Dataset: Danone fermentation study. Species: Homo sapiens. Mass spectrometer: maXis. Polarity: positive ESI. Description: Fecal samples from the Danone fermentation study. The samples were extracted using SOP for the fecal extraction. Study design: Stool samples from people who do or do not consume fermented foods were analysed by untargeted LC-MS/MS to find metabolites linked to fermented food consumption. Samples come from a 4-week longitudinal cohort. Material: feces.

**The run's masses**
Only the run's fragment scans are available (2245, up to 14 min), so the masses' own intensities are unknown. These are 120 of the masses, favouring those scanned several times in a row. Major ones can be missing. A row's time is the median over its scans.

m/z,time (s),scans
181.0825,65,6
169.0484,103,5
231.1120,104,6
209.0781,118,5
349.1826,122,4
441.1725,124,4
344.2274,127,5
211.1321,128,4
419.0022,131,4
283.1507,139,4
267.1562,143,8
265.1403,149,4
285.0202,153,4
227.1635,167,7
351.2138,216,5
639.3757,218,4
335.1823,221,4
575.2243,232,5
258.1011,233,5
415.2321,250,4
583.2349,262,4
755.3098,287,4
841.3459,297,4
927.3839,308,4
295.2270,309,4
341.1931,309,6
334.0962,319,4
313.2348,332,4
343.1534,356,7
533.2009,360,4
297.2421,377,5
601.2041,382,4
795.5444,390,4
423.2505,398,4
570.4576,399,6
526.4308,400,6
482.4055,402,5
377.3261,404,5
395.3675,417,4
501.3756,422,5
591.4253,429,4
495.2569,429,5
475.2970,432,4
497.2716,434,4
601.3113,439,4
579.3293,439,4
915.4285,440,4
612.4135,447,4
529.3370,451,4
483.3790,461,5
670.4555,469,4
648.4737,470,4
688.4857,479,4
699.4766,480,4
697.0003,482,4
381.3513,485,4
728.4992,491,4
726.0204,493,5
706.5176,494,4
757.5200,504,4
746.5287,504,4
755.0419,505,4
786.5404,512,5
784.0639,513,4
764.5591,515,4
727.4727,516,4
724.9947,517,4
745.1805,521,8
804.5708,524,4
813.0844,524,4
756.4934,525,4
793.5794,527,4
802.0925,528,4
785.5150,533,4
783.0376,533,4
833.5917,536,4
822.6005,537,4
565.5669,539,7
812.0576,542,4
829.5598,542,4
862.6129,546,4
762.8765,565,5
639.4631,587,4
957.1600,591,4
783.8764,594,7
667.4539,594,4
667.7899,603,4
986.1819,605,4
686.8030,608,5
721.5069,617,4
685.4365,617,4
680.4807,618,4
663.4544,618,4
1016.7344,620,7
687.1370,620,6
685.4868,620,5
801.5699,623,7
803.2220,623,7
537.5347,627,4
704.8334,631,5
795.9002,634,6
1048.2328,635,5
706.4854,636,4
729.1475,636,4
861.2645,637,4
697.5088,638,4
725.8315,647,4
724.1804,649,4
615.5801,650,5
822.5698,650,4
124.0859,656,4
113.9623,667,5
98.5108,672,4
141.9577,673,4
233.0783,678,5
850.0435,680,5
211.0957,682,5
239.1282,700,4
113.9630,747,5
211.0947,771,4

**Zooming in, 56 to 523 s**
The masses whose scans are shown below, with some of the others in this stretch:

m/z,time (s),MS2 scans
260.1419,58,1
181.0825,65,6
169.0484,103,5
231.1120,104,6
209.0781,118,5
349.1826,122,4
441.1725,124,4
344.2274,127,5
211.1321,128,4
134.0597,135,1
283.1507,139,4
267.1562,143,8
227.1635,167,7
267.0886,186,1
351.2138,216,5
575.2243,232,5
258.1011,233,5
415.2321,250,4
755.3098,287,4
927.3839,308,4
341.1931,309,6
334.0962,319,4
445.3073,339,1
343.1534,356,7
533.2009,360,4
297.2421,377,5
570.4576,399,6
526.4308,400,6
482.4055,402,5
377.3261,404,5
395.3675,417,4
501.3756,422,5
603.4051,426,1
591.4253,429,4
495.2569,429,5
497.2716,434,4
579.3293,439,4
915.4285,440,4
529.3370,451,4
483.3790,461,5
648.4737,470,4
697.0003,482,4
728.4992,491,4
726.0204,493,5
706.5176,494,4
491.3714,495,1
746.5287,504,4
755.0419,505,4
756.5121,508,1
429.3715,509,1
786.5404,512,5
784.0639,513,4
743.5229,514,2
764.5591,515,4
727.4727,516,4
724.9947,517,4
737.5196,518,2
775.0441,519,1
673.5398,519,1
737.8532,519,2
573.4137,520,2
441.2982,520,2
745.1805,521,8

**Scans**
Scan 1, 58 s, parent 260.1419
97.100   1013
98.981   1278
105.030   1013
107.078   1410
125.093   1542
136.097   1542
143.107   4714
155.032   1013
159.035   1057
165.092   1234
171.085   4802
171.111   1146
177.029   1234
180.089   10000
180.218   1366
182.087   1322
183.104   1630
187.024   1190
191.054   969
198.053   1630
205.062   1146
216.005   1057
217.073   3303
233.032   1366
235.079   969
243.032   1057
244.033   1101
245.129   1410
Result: By mass alone: 165.092 C10H13O2+, 143.107 C8H15O2+. No formula scored well. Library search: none.

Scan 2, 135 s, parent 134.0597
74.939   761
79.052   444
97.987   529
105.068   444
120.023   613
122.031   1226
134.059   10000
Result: Tentative composition C8H8NO+.

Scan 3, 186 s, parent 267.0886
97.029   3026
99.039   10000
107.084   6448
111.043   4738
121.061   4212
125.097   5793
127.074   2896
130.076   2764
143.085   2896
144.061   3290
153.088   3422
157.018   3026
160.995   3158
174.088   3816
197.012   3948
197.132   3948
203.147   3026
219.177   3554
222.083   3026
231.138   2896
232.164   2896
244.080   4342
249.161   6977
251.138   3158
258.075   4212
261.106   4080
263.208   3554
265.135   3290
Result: By mass alone: 143.085 C11H11+, 97.029 C5H5O2+. No formula scored well. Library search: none.

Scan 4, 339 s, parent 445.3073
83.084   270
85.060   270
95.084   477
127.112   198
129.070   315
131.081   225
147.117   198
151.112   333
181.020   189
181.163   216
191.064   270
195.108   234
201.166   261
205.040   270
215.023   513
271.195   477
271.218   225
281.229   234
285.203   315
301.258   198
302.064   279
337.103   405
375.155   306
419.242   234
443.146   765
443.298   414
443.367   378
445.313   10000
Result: By mass alone: 151.112 C10H15O+, 147.117 C11H15+, 131.081 C5H11N2O2+, 129.070 C10H9+, 127.112 C8H15O+. No formula scored well. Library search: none.

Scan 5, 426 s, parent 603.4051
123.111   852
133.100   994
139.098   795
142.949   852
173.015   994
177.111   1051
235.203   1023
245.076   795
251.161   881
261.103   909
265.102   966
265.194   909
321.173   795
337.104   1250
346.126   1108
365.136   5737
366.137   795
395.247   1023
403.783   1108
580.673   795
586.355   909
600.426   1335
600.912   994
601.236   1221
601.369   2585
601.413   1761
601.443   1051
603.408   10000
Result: By mass alone: 133.100 C10H13+. No formula scored well. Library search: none.

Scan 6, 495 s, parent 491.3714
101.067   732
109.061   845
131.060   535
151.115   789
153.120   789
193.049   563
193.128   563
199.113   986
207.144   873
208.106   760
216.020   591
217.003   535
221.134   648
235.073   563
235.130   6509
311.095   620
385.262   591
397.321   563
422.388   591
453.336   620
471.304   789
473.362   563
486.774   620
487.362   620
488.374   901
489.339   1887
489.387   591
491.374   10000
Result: By mass alone: 131.060 C8H7N2+. No formula scored well. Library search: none.

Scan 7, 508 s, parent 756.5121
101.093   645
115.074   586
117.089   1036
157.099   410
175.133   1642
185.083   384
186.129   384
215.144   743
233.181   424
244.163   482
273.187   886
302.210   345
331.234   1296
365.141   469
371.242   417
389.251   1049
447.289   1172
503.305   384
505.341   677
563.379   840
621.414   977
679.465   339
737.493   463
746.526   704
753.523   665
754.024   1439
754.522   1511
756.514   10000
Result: Tentative composition C41H75NO9P+. A better scan would help confirm this.

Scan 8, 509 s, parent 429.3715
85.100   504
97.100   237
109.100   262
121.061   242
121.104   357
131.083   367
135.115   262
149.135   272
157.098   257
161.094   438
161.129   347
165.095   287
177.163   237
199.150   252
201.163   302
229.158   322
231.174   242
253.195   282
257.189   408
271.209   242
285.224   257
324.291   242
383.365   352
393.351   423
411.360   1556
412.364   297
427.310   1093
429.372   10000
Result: Ion formula C29H49O2+; adduct and structure open.

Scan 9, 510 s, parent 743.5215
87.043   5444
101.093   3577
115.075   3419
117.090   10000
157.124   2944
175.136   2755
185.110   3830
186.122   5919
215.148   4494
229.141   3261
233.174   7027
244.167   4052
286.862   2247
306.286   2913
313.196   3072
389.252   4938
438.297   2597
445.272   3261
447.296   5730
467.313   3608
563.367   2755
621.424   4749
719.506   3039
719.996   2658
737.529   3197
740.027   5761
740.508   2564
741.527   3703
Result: By mass alone: 115.075 C6H11O2+, 87.043 C4H7O2+. No formula scored well. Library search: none.

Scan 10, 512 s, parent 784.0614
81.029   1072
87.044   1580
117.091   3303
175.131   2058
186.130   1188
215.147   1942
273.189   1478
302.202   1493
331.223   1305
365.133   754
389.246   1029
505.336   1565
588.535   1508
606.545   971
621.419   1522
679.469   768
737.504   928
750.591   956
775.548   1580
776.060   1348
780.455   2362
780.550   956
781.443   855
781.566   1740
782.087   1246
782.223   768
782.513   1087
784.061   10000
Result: By mass alone: 117.091 C6H13O2+, 87.044 C4H7O2+. No formula scored well. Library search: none.

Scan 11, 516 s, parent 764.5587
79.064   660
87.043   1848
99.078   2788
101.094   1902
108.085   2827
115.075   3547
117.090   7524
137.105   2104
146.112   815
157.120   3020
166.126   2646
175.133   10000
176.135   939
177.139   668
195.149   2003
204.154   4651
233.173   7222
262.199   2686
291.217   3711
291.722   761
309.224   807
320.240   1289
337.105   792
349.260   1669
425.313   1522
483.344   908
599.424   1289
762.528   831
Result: Tentative composition C44H79NO7P+. A better scan would help confirm this.

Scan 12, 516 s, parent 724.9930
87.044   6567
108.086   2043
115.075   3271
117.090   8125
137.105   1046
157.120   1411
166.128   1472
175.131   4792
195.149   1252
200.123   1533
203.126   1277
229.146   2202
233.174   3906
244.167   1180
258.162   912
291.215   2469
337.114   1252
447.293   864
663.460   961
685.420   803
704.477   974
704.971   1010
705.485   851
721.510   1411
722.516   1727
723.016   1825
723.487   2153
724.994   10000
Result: By mass alone: 115.075 C6H11O2+, 87.044 C4H7O2+. No formula scored well. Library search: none.

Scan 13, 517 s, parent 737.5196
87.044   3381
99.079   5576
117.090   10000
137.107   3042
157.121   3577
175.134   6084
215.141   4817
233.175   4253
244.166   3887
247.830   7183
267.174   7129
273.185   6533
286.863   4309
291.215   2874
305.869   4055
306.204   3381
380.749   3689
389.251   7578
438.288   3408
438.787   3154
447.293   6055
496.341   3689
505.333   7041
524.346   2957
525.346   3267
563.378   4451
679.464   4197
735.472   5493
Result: By mass alone: 137.107 C8H13N2+, 87.044 C4H7O2+. No formula scored well. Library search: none.

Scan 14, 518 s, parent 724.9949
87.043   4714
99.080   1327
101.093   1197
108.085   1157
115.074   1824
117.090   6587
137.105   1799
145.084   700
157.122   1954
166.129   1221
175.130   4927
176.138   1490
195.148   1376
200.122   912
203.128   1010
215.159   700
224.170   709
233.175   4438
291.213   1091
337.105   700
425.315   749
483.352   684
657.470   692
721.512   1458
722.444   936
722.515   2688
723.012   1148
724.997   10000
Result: By mass alone: 157.122 C9H17O2+. No formula scored well. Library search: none.

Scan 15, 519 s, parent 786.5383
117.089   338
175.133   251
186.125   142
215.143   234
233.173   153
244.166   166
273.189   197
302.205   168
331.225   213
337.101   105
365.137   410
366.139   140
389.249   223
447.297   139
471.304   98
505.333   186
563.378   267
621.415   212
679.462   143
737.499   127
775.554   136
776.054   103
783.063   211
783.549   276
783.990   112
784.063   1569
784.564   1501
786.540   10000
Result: Tentative composition C46H77NO7P+. A better scan would help confirm this.

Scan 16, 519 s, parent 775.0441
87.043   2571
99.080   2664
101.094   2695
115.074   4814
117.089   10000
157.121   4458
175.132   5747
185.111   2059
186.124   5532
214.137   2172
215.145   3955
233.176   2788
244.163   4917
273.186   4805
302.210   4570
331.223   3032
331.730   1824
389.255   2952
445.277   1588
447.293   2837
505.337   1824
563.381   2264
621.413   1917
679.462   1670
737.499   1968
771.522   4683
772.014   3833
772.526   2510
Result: By mass alone: 87.043 C4H7O2+. No formula scored well. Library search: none.

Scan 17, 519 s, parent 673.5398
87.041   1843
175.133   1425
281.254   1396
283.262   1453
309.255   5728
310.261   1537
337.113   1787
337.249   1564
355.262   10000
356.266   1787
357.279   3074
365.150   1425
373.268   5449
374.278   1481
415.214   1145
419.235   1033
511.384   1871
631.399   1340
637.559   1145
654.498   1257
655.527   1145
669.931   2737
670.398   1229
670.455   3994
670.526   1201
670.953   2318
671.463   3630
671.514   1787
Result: Ion formula C42H73O6+; adduct and structure open. Much of the strong signal is not assigned to this ion.

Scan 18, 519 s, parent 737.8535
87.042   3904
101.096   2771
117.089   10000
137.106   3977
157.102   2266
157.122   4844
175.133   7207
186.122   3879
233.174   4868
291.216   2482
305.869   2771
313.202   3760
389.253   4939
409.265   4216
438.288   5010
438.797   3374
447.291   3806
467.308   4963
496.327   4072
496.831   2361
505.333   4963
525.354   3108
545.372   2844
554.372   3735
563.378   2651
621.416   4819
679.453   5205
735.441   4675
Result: By mass alone: 157.102 C12H13+, 101.096 C6H13O+. No formula scored well. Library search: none.

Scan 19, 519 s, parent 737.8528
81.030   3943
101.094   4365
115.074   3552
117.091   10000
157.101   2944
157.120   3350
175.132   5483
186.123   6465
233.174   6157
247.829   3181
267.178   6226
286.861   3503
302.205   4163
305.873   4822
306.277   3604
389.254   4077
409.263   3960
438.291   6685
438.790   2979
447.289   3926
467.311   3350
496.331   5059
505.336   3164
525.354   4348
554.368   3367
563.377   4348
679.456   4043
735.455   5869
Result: By mass alone: 157.101 C12H13+. No formula scored well. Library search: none.

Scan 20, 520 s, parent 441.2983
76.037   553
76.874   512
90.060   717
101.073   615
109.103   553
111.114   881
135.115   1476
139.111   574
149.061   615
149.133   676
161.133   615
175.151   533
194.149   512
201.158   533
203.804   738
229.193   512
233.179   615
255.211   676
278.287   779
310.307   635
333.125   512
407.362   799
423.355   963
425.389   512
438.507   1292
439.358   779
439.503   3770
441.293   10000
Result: By mass alone: 161.133 C12H17+, 149.133 C11H17+. No formula scored well. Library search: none.

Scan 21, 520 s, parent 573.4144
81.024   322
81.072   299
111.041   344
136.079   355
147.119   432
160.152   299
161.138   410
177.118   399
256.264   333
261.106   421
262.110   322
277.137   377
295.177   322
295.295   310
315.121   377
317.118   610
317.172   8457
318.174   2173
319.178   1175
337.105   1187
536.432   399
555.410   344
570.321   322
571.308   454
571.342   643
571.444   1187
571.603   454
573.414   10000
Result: Tentative composition C35H57O6+. A better scan would help confirm this.

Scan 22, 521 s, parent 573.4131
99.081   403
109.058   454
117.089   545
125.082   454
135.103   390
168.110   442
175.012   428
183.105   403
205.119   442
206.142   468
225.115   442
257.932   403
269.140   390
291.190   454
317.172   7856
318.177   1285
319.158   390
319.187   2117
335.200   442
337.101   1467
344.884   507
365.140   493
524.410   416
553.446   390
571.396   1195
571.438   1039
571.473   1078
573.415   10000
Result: Tentative composition C33H58NaO6+.
Assigned peaks: 99.081 C6H11O+ | 205.119 C11H18NaO2+ | 317.172 C17H26NaO4+ | 319.187 C17H28NaO4+ | 573.415 C33H58NaO6+ (precursor)

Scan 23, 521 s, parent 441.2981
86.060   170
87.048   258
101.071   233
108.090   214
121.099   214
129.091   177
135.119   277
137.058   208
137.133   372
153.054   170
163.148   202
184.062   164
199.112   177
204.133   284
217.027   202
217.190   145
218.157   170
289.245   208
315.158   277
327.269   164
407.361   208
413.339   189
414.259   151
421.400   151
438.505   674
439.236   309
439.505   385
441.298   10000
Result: Tentative composition C26H42NaO4+. A better scan would help confirm this.

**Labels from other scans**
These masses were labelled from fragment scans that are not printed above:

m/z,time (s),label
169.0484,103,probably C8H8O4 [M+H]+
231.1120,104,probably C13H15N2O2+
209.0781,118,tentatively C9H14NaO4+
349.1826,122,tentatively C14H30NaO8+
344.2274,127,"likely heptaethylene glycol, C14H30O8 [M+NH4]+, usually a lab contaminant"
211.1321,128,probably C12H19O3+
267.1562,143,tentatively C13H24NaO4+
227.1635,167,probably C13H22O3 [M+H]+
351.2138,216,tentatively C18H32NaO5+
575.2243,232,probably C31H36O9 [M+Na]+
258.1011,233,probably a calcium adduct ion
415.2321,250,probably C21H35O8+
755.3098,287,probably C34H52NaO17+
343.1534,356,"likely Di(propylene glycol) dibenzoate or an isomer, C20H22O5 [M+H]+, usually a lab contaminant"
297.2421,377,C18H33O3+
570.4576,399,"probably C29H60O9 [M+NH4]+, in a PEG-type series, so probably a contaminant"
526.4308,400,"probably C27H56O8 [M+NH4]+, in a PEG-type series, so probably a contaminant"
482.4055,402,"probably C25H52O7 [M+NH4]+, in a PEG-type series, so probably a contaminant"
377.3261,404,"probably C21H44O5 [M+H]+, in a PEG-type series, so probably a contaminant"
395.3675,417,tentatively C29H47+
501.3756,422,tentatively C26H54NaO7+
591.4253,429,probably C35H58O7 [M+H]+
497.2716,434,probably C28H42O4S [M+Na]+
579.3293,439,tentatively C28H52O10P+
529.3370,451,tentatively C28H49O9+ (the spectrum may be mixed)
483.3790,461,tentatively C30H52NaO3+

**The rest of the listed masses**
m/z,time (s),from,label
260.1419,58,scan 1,unknown
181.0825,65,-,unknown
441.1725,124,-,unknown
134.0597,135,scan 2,tentatively C8H8NO+
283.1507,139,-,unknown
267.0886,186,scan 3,unknown
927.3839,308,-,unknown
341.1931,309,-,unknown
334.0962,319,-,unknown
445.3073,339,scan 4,unknown
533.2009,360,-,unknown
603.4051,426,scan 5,unknown
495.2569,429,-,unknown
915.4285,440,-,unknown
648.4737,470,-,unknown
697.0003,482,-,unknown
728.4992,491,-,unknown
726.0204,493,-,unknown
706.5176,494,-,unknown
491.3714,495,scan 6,unknown
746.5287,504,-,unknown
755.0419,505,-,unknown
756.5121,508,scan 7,tentatively C41H75NO9P+
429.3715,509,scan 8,probably C29H49O2+
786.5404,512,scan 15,tentatively C46H77NO7P+
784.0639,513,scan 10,unknown
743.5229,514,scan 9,unknown
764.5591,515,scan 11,tentatively C44H79NO7P+
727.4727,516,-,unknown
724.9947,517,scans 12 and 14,unknown
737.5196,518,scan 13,unknown
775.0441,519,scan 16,unknown
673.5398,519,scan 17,probably C42H73O6+ (the spectrum may be mixed)
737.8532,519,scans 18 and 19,unknown
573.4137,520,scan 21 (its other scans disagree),tentatively C35H57O6+
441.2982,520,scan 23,tentatively C26H42NaO4+
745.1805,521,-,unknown